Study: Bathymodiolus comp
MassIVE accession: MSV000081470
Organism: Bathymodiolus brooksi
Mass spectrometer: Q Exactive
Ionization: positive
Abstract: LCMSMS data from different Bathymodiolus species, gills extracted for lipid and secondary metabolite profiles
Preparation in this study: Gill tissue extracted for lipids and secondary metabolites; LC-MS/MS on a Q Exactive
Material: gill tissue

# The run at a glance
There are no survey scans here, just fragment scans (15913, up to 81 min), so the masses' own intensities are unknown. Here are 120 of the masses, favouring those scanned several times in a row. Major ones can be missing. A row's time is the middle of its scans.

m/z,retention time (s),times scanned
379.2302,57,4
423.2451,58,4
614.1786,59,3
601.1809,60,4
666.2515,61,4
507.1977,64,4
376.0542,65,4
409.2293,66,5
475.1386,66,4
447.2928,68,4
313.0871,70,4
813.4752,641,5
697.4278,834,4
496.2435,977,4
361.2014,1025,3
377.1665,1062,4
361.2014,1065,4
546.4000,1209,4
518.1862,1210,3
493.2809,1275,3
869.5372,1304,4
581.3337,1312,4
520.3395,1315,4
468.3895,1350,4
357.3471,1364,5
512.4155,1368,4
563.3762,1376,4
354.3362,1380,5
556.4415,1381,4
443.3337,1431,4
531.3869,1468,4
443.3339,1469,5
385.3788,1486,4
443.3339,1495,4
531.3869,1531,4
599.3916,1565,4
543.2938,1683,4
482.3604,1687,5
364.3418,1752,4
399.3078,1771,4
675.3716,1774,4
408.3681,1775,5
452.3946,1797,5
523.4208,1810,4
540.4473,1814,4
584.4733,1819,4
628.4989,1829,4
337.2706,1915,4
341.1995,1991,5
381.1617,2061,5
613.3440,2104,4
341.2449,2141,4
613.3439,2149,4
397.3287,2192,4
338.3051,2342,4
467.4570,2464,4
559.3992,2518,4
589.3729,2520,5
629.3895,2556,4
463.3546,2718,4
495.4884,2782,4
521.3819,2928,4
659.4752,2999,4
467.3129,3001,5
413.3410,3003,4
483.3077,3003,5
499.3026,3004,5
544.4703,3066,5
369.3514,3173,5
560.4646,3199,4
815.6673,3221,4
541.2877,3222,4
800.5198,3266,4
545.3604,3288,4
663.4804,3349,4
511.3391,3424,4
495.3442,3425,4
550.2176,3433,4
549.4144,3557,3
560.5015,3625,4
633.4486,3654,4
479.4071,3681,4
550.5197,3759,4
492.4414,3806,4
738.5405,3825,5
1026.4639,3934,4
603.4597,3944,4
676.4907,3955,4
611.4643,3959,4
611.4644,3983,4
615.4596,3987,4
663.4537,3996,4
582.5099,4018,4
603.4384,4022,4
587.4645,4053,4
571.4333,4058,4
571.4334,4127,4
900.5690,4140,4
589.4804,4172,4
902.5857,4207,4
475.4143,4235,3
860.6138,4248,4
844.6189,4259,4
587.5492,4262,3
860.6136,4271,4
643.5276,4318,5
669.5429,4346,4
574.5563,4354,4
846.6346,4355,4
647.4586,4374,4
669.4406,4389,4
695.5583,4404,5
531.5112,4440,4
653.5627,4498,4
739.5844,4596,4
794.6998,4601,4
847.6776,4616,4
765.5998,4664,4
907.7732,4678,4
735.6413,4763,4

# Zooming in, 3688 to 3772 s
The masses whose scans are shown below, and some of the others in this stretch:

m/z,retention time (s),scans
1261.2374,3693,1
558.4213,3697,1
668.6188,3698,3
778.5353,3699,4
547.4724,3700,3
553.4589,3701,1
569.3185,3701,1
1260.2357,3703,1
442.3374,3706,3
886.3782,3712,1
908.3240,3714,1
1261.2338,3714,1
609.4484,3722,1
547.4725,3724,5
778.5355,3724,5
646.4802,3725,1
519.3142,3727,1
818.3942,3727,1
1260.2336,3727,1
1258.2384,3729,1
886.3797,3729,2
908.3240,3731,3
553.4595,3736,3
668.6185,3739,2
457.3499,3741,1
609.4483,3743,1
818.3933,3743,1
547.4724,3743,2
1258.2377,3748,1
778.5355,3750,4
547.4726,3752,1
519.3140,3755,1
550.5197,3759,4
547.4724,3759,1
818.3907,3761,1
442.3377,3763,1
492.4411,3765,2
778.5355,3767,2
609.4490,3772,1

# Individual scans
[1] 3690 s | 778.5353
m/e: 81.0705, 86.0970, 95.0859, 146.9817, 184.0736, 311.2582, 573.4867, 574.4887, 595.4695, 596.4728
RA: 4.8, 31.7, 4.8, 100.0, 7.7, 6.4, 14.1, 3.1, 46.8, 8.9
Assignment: Ion C42H78NNaO8P+, likely [M+Na]+ of C42H78NO8P; structure open. Class: Glycerophospholipids.
Peak formulas, by exact mass:
- 81.0705 C6H9+
- 86.0970 C5H12N+
- 95.0859 C7H11+
- 146.9817 C2H5NaO4P+
- 311.2582 C19H35O3+
- 573.4867 C35H66NaO4+

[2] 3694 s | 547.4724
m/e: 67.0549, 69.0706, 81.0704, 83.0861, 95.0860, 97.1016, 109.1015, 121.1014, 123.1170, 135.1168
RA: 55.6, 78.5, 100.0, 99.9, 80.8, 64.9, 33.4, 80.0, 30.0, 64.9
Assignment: Ion C35H63O4+, likely [M+H-H2O]+ of C35H64O5; structure open. Class: Glycerolipids.
Peak formulas, by exact mass:
- 67.0549 C5H7+
- 69.0706 C5H9+
- 81.0704 C6H9+
- 83.0861 C6H11+
- 95.0860 C7H11+
- 97.1016 C7H13+
- 109.1015 C8H13+
- 121.1014 C9H13+
- 123.1170 C9H15+
- 135.1168 C10H15+

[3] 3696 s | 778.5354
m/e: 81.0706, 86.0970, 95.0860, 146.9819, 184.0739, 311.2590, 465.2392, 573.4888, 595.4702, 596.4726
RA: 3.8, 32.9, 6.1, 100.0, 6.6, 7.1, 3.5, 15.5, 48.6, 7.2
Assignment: Ion C42H78NNaO8P+, likely [M+Na]+ of C42H78NO8P; structure open. Class: Glycerophospholipids.
Peak formulas, by exact mass:
- 86.0970 C5H12N+
- 95.0860 C7H11+
- 146.9819 C2H5NaO4P+
- 311.2590 C19H35O3+

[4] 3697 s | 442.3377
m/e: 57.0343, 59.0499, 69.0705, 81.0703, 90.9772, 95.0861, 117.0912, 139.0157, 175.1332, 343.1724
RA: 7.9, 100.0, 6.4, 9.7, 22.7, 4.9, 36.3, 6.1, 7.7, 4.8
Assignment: [M+NH4]+ of C21H44O8: PPG (7), CC(O)COC(C)COC(C)COC(C)COC(C)COC(C)COC(C)CO, or an isomer much like it. Class: Organooxygen compounds.
Ranked candidates for C21H44O8 [M+NH4]+:
- PPG (7), CC(O)COC(C)COC(C)COC(C)COC(C)COC(C)COC(C)CO 33%
- CC(O)COCC(C)OCC(C)OCC(C)OCC(C)OCC(C)OCC(C)O 6%
- other 61%
Peak formulas, by exact mass:
- 57.0343 C3H5O+
- 59.0499 C3H7O+
- 69.0705 C5H9+
- 81.0703 C6H9+
- 95.0861 C7H11+
- 117.0912 C6H13O2+
- 175.1332 C9H19O3+

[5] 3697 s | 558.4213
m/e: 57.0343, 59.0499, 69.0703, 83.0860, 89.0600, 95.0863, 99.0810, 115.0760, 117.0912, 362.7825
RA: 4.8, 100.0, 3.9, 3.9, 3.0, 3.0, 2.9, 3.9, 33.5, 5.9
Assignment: [M+NH4]+ of C27H56O10: PPG (9), CC(O)COC(C)COC(C)COC(C)COC(C)COC(C)COC(C)COC(C)COC(C)CO, or an isomer much like it. Class: Organooxygen compounds.
Ranked candidates for C27H56O10 [M+NH4]+:
- PPG (9), CC(O)COC(C)COC(C)COC(C)COC(C)COC(C)COC(C)COC(C)COC(C)CO 48%
- other 52%
Peak formulas, by exact mass:
- 57.0343 C3H5O+
- 59.0499 C3H7O+
- 117.0912 C6H13O2+

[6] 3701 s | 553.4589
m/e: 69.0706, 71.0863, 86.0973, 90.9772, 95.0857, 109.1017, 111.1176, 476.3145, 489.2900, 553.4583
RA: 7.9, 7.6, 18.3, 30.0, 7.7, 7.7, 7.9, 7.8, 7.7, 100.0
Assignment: Low-mass fragments fit 111.1176 C8H15+, 109.1017 C8H13+, 95.0857 C7H11+. No formula scored well. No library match.

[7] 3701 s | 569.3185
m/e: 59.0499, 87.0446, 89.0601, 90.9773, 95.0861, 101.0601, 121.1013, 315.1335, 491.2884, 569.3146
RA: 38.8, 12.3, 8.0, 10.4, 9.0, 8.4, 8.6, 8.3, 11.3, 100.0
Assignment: Low-mass fragments fit 121.1013 C9H13+, 101.0601 C5H9O2+, 95.0861 C7H11+, 89.0601 C4H9O2+, 87.0446 C4H7O2+. No formula scored well. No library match.

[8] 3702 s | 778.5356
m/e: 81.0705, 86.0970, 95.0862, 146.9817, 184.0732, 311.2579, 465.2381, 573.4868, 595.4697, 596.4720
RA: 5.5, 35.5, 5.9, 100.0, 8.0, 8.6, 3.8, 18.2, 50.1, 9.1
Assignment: Ion C42H78NNaO8P+, likely [M+Na]+ of C42H78NO8P; structure open. Class: Glycerophospholipids.
Peak formulas, by exact mass:
- 81.0705 C6H9+
- 86.0970 C5H12N+
- 95.0862 C7H11+
- 146.9817 C2H5NaO4P+
- 573.4868 C35H66NaO4+

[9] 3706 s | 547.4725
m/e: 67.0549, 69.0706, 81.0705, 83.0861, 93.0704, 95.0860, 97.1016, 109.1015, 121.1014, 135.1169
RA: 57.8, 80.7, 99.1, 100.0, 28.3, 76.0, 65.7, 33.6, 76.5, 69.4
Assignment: Composition C35H63O4+; not identified further. Class: Glycerolipids.
Peak formulas, by exact mass:
- 67.0549 C5H7+
- 69.0706 C5H9+
- 81.0705 C6H9+
- 83.0861 C6H11+
- 93.0704 C7H9+
- 95.0860 C7H11+
- 97.1016 C7H13+
- 109.1015 C8H13+
- 121.1014 C9H13+
- 135.1169 C10H15+

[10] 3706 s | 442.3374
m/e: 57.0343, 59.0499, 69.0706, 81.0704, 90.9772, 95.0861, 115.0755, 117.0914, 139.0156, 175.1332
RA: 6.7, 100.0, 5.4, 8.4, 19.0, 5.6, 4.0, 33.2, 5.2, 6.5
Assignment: [M+NH4]+ of C21H44O8: PPG (7), CC(O)COC(C)COC(C)COC(C)COC(C)COC(C)COC(C)CO, or an isomer much like it. Class: Organooxygen compounds.
Ranked candidates for C21H44O8 [M+NH4]+:
- PPG (7), CC(O)COC(C)COC(C)COC(C)COC(C)COC(C)COC(C)CO 34%
- CC(O)COCC(C)OCC(C)OCC(C)OCC(C)OCC(C)OCC(C)O 6%
- other 60%
Peak formulas, by exact mass:
- 57.0343 C3H5O+
- 59.0499 C3H7O+
- 69.0706 C5H9+
- 81.0704 C6H9+
- 95.0861 C7H11+
- 117.0914 C6H13O2+
- 175.1332 C9H19O3+

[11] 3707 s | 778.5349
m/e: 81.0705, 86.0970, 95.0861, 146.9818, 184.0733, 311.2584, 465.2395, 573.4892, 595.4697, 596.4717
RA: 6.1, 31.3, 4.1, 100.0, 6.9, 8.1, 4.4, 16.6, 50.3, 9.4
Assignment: Ion C42H78NNaO8P+, likely [M+Na]+ of C42H78NO8P; structure open. Class: Glycerophospholipids.
Peak formulas, by exact mass:
- 81.0705 C6H9+
- 86.0970 C5H12N+
- 95.0861 C7H11+
- 146.9818 C2H5NaO4P+
- 311.2584 C19H35O3+
- 465.2395 C23H39NaO6P+
- 573.4892 C37H65O4+

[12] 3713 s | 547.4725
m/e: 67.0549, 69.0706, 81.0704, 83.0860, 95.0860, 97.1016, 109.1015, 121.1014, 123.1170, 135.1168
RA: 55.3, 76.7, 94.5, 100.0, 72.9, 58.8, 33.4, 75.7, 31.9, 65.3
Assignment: Ion C35H63O4+, likely [M+H-H2O]+ of C35H64O5; structure open. Class: Glycerolipids.
Peak formulas, by exact mass:
- 67.0549 C5H7+
- 69.0706 C5H9+
- 81.0704 C6H9+
- 83.0860 C6H11+
- 95.0860 C7H11+
- 97.1016 C7H13+
- 109.1015 C8H13+
- 121.1014 C9H13+
- 123.1170 C9H15+
- 135.1168 C10H15+

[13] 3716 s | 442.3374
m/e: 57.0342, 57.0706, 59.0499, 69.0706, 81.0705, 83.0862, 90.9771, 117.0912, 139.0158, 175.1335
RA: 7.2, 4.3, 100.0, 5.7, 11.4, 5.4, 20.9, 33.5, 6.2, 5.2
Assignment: [M+NH4]+ of C21H44O8: PPG (7), CC(O)COC(C)COC(C)COC(C)COC(C)COC(C)COC(C)CO, or an isomer much like it. Class: Organooxygen compounds.
Ranked candidates for C21H44O8 [M+NH4]+:
- PPG (7), CC(O)COC(C)COC(C)COC(C)COC(C)COC(C)COC(C)CO 33%
- CC(O)COCC(C)OCC(C)OCC(C)OCC(C)OCC(C)OCC(C)O 6%
- other 61%
Peak formulas, by exact mass:
- 57.0342 C3H5O+
- 57.0706 C4H9+
- 59.0499 C3H7O+
- 69.0706 C5H9+
- 81.0705 C6H9+
- 83.0862 C6H11+
- 117.0912 C6H13O2+
- 175.1335 C9H19O3+

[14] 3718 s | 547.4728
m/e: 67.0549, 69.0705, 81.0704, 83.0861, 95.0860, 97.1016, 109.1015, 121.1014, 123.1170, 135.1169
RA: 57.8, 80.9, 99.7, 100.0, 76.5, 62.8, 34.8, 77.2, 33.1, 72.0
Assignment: Ion C35H63O4+, likely [M+H-H2O]+ of C35H64O5; structure open. Class: Glycerolipids.
Peak formulas, by exact mass:
- 67.0549 C5H7+
- 69.0705 C5H9+
- 81.0704 C6H9+
- 83.0861 C6H11+
- 95.0860 C7H11+
- 97.1016 C7H13+
- 109.1015 C8H13+
- 121.1014 C9H13+
- 123.1170 C9H15+
- 135.1169 C10H15+

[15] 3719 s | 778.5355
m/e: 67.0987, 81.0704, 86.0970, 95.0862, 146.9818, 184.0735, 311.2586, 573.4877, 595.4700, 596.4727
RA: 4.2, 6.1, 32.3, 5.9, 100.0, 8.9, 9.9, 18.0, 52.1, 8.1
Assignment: Ion C42H78NNaO8P+, likely [M+Na]+ of C42H78NO8P; structure open. Class: Glycerophospholipids.
Peak formulas, by exact mass:
- 81.0704 C6H9+
- 86.0970 C5H12N+
- 95.0862 C7H11+
- 146.9818 C2H5NaO4P+
- 311.2586 C19H35O3+
- 573.4877 C35H66NaO4+

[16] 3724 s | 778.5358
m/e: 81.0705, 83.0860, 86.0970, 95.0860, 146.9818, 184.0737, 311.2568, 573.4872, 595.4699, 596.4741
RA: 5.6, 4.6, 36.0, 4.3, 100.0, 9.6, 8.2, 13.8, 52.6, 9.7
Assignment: Ion C42H78NNaO8P+, likely [M+Na]+ of C42H78NO8P; structure open. Class: Glycerophospholipids.
Peak formulas, by exact mass:
- 81.0705 C6H9+
- 83.0860 C6H11+
- 86.0970 C5H12N+
- 95.0860 C7H11+
- 146.9818 C2H5NaO4P+
- 311.2568 C17H36NaO3+
- 573.4872 C35H66NaO4+

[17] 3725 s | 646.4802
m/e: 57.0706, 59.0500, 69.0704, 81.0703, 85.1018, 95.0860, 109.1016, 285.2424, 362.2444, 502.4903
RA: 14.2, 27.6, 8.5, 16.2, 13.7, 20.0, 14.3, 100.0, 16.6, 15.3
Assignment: Tentative composition C35H69NO7P+.
Peak formulas, by exact mass:
- 57.0706 C4H9+
- 59.0500 C3H7O+
- 69.0704 C5H9+
- 81.0703 C6H9+
- 85.1018 C6H13+
- 95.0860 C7H11+
- 109.1016 C8H13+
- 285.2424 C17H33O3+

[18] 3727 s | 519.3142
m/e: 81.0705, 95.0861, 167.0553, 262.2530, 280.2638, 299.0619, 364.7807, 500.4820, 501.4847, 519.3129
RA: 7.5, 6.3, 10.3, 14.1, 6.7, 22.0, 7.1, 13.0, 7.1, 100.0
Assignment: Reads as siloxane background ion. A better scan would help confirm this.

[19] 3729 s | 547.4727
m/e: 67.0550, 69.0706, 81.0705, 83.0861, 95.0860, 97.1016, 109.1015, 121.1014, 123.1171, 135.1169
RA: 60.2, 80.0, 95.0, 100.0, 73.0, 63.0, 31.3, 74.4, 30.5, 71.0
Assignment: Ion C35H63O4+, likely [M+H-H2O]+ of C35H64O5; structure open. Class: Glycerolipids.
Peak formulas, by exact mass:
- 67.0550 C5H7+
- 69.0706 C5H9+
- 81.0705 C6H9+
- 83.0861 C6H11+
- 95.0860 C7H11+
- 97.1016 C7H13+
- 109.1015 C8H13+
- 121.1014 C9H13+
- 123.1171 C9H15+
- 135.1169 C10H15+

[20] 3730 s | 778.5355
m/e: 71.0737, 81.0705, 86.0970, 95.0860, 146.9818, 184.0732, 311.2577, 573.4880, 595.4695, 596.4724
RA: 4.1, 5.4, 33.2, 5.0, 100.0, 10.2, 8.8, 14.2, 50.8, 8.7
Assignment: Ion C42H78NNaO8P+, likely [M+Na]+ of C42H78NO8P; structure open. Class: Glycerophospholipids.
Peak formulas, by exact mass:
- 81.0705 C6H9+
- 86.0970 C5H12N+
- 95.0860 C7H11+
- 146.9818 C2H5NaO4P+
- 311.2577 C17H36NaO3+

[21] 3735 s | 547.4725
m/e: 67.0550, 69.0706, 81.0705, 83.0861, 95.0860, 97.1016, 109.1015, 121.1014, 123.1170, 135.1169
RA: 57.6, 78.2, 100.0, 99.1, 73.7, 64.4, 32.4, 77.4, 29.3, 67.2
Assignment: Ion C35H63O4+, likely [M+H-H2O]+ of C35H64O5; structure open. Class: Glycerolipids.
Peak formulas, by exact mass:
- 67.0550 C5H7+
- 69.0706 C5H9+
- 81.0705 C6H9+
- 83.0861 C6H11+
- 95.0860 C7H11+
- 97.1016 C7H13+
- 109.1015 C8H13+
- 121.1014 C9H13+
- 123.1170 C9H15+
- 135.1169 C10H15+

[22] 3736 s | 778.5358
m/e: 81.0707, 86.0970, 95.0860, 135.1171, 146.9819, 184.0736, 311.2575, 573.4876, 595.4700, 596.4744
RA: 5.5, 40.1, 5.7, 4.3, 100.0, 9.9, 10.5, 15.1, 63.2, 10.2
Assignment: Ion C42H78NNaO8P+, likely [M+Na]+ of C42H78NO8P; structure open. Class: Glycerophospholipids.
Peak formulas, by exact mass:
- 81.0707 C6H9+
- 86.0970 C5H12N+
- 95.0860 C7H11+
- 135.1171 C10H15+
- 146.9819 C2H5NaO4P+
- 311.2575 C17H36NaO3+
- 573.4876 C35H66NaO4+

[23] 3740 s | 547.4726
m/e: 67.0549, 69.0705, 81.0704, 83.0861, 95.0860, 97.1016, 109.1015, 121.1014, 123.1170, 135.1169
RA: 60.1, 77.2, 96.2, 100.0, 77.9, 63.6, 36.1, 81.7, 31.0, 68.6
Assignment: Ion C35H63O4+, likely [M+H-H2O]+ of C35H64O5; structure open. Class: Glycerolipids.
Peak formulas, by exact mass:
- 67.0549 C5H7+
- 69.0705 C5H9+
- 81.0704 C6H9+
- 83.0861 C6H11+
- 95.0860 C7H11+
- 97.1016 C7H13+
- 109.1015 C8H13+
- 121.1014 C9H13+
- 123.1170 C9H15+
- 135.1169 C10H15+

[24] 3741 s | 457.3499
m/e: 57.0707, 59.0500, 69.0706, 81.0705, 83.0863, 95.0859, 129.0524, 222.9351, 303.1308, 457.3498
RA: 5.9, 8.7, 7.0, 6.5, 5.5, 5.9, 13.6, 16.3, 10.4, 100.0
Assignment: Low-mass fragments fit 95.0859 C7H11+, 81.0705 C6H9+. No formula scored well. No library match.

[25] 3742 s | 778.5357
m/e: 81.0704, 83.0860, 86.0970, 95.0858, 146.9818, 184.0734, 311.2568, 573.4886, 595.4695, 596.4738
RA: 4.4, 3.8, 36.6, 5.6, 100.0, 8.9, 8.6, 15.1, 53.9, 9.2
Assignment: Ion C42H78NNaO8P+, likely [M+Na]+ of C42H78NO8P; structure open. Class: Glycerophospholipids.
Peak formulas, by exact mass:
- 81.0704 C6H9+
- 86.0970 C5H12N+
- 95.0858 C7H11+
- 146.9818 C2H5NaO4P+
- 311.2568 C17H36NaO3+

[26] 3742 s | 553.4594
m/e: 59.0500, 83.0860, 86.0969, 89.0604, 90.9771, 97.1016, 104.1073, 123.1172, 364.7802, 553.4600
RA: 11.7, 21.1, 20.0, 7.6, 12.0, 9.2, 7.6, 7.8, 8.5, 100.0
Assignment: Low-mass fragments fit 123.1172 C9H15+, 104.1073 C5H14NO+, 97.1016 C7H13+, 89.0604 C4H9O2+, 86.0969 C5H12N+, 83.0860 C6H11+. No formula scored well. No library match.

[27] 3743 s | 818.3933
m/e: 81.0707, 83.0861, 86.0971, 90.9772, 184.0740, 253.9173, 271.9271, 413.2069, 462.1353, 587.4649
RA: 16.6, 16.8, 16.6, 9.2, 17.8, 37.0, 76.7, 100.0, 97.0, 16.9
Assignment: Low-mass fragments fit 86.0971 C5H12N+, 83.0861 C6H11+. No formula scored well. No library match.

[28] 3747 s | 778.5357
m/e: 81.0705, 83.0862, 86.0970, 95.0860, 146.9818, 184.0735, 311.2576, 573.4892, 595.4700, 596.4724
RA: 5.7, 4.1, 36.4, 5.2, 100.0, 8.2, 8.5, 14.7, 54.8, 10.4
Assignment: Ion C42H78NNaO8P+, likely [M+Na]+ of C42H78NO8P; structure open. Class: Glycerophospholipids.
Peak formulas, by exact mass:
- 81.0705 C6H9+
- 83.0862 C6H11+
- 86.0970 C5H12N+
- 95.0860 C7H11+
- 146.9818 C2H5NaO4P+
- 311.2576 C17H36NaO3+
- 573.4892 C37H65O4+

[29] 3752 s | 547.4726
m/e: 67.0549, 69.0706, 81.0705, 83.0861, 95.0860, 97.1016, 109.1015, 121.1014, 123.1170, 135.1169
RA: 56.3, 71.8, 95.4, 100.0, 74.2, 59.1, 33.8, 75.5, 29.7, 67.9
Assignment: Ion C35H63O4+, likely [M+H-H2O]+ of C35H64O5; structure open. Class: Glycerolipids.
Peak formulas, by exact mass:
- 67.0549 C5H7+
- 69.0706 C5H9+
- 81.0705 C6H9+
- 83.0861 C6H11+
- 95.0860 C7H11+
- 97.1016 C7H13+
- 109.1015 C8H13+
- 121.1014 C9H13+
- 123.1170 C9H15+
- 135.1169 C10H15+

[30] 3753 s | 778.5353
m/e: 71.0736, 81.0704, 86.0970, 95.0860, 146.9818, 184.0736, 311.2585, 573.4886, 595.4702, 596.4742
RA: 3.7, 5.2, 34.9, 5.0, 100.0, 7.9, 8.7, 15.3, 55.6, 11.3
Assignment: Ion C42H78NNaO8P+, likely [M+Na]+ of C42H78NO8P; structure open. Class: Glycerophospholipids.
Peak formulas, by exact mass:
- 81.0704 C6H9+
- 86.0970 C5H12N+
- 95.0860 C7H11+
- 146.9818 C2H5NaO4P+
- 311.2585 C19H35O3+

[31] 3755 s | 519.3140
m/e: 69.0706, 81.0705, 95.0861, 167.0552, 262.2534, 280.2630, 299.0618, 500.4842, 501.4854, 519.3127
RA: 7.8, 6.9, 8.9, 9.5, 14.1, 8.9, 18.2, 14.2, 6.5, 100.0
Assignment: Low-mass fragments fit 95.0861 C7H11+, 81.0705 C6H9+. No formula scored well. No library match.

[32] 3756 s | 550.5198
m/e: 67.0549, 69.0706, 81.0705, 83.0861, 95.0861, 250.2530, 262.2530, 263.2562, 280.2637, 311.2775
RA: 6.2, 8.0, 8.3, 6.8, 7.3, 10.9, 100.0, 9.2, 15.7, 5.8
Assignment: Ion C35H68NO3+, likely [M+H]+ of C35H67NO3; structure open. Class: Fatty Acyls.
Peak formulas, by exact mass:
- 67.0549 C5H7+
- 69.0706 C5H9+
- 81.0705 C6H9+
- 83.0861 C6H11+
- 95.0861 C7H11+
- 250.2530 C17H32N+
- 262.2530 C18H32N+
- 280.2637 C18H34NO+

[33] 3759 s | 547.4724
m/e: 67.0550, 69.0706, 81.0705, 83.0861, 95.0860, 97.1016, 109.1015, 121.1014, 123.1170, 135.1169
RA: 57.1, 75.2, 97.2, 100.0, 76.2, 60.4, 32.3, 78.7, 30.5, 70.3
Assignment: Ion C35H63O4+, likely [M+H-H2O]+ of C35H64O5; structure open. Class: Glycerolipids.
Peak formulas, by exact mass:
- 67.0550 C5H7+
- 69.0706 C5H9+
- 81.0705 C6H9+
- 83.0861 C6H11+
- 95.0860 C7H11+
- 97.1016 C7H13+
- 109.1015 C8H13+
- 121.1014 C9H13+
- 123.1170 C9H15+
- 135.1169 C10H15+

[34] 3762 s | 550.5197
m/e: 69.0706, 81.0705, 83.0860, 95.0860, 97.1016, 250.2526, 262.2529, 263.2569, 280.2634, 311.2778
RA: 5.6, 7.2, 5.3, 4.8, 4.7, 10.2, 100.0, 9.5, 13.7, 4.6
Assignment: Ion C35H68NO3+, likely [M+H]+ of C35H67NO3; structure open. Class: Fatty Acyls.
Peak formulas, by exact mass:
- 69.0706 C5H9+
- 81.0705 C6H9+
- 83.0860 C6H11+
- 95.0860 C7H11+
- 97.1016 C7H13+
- 262.2529 C18H32N+
- 280.2634 C18H34NO+

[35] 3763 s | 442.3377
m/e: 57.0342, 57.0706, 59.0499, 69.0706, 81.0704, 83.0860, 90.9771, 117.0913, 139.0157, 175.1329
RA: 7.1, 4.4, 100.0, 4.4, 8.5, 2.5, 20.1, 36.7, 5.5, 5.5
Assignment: [M+NH4]+ of C21H44O8: PPG (7), CC(O)COC(C)COC(C)COC(C)COC(C)COC(C)COC(C)CO, or an isomer much like it. Class: Organooxygen compounds.
Ranked candidates for C21H44O8 [M+NH4]+:
- PPG (7), CC(O)COC(C)COC(C)COC(C)COC(C)COC(C)COC(C)CO 33%
- CC(O)COCC(C)OCC(C)OCC(C)OCC(C)OCC(C)OCC(C)O 6%
- other 61%
Peak formulas, by exact mass:
- 57.0342 C3H5O+
- 57.0706 C4H9+
- 59.0499 C3H7O+
- 69.0706 C5H9+
- 81.0704 C6H9+
- 117.0913 C6H13O2+
- 175.1329 C9H19O3+

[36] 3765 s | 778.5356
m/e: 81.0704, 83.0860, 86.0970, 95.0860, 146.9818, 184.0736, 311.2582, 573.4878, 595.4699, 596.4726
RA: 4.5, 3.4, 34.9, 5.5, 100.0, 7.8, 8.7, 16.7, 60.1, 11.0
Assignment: Ion C42H78NNaO8P+, likely [M+Na]+ of C42H78NO8P; structure open. Class: Glycerophospholipids.
Peak formulas, by exact mass:
- 81.0704 C6H9+
- 86.0970 C5H12N+
- 95.0860 C7H11+
- 146.9818 C2H5NaO4P+
- 311.2582 C19H35O3+
- 573.4878 C35H66NaO4+

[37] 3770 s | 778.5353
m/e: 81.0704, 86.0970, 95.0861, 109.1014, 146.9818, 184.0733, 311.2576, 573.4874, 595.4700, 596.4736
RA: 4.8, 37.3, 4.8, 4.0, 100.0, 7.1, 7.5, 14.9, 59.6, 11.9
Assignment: Ion C42H78NNaO8P+, likely [M+Na]+ of C42H78NO8P; structure open. Class: Glycerophospholipids.
Peak formulas, by exact mass:
- 81.0704 C6H9+
- 86.0970 C5H12N+
- 95.0861 C7H11+
- 146.9818 C2H5NaO4P+
- 311.2576 C17H36NaO3+
- 573.4874 C35H66NaO4+

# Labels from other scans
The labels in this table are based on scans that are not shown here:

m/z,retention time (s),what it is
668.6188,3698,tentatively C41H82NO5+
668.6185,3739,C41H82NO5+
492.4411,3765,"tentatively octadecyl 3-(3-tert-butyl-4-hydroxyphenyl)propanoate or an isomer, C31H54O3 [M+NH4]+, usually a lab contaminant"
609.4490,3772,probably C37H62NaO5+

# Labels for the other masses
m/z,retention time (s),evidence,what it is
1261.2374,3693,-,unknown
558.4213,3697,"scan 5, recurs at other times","PPG (9) or an isomer, C27H56O10 [M+NH4]+, usually a lab contaminant (perhaps background, or a peak's tail)"
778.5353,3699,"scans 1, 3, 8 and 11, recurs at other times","probably C42H78NO8P [M+Na]+ (perhaps background, or a peak's tail)"
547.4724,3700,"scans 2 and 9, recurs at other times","probably C35H64O5 [M+H-H2O]+ (perhaps background, or a peak's tail)"
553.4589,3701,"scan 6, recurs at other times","unknown (perhaps background, or a peak's tail)"
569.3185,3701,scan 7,unknown
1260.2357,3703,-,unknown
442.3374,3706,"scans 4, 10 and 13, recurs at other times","PPG (7) or an isomer, C21H44O8 [M+NH4]+, usually a lab contaminant (perhaps background, or a peak's tail)"
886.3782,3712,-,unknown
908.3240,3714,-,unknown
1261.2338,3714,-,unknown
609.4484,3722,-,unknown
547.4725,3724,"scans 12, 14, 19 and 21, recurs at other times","probably C35H64O5 [M+H-H2O]+ (perhaps background, or a peak's tail)"
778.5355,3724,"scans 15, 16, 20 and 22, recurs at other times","probably C42H78NO8P [M+Na]+ (perhaps background, or a peak's tail)"
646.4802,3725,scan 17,tentatively C35H69NO7P+
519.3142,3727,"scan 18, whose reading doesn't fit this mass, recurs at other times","unknown (perhaps background, or a peak's tail)"
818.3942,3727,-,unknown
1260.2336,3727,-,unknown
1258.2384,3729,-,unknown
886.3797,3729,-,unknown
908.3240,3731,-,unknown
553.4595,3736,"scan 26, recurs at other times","unknown (perhaps background, or a peak's tail)"
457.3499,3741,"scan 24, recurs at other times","unknown (perhaps background, or a peak's tail)"
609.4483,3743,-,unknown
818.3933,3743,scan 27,unknown
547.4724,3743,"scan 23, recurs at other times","probably C35H64O5 [M+H-H2O]+ (perhaps background, or a peak's tail)"
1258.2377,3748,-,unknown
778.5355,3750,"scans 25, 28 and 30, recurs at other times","probably C42H78NO8P [M+Na]+ (perhaps background, or a peak's tail)"
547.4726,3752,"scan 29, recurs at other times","probably C35H64O5 [M+H-H2O]+ (perhaps background, or a peak's tail)"
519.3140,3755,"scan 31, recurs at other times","unknown (perhaps background, or a peak's tail)"
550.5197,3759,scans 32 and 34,probably C35H67NO3 [M+H]+
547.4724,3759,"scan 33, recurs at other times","probably C35H64O5 [M+H-H2O]+ (perhaps background, or a peak's tail)"
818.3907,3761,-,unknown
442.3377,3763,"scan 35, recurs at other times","PPG (7) or an isomer, C21H44O8 [M+NH4]+, usually a lab contaminant (perhaps background, or a peak's tail)"
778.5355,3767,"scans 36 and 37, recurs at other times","probably C42H78NO8P [M+Na]+ (perhaps background, or a peak's tail)"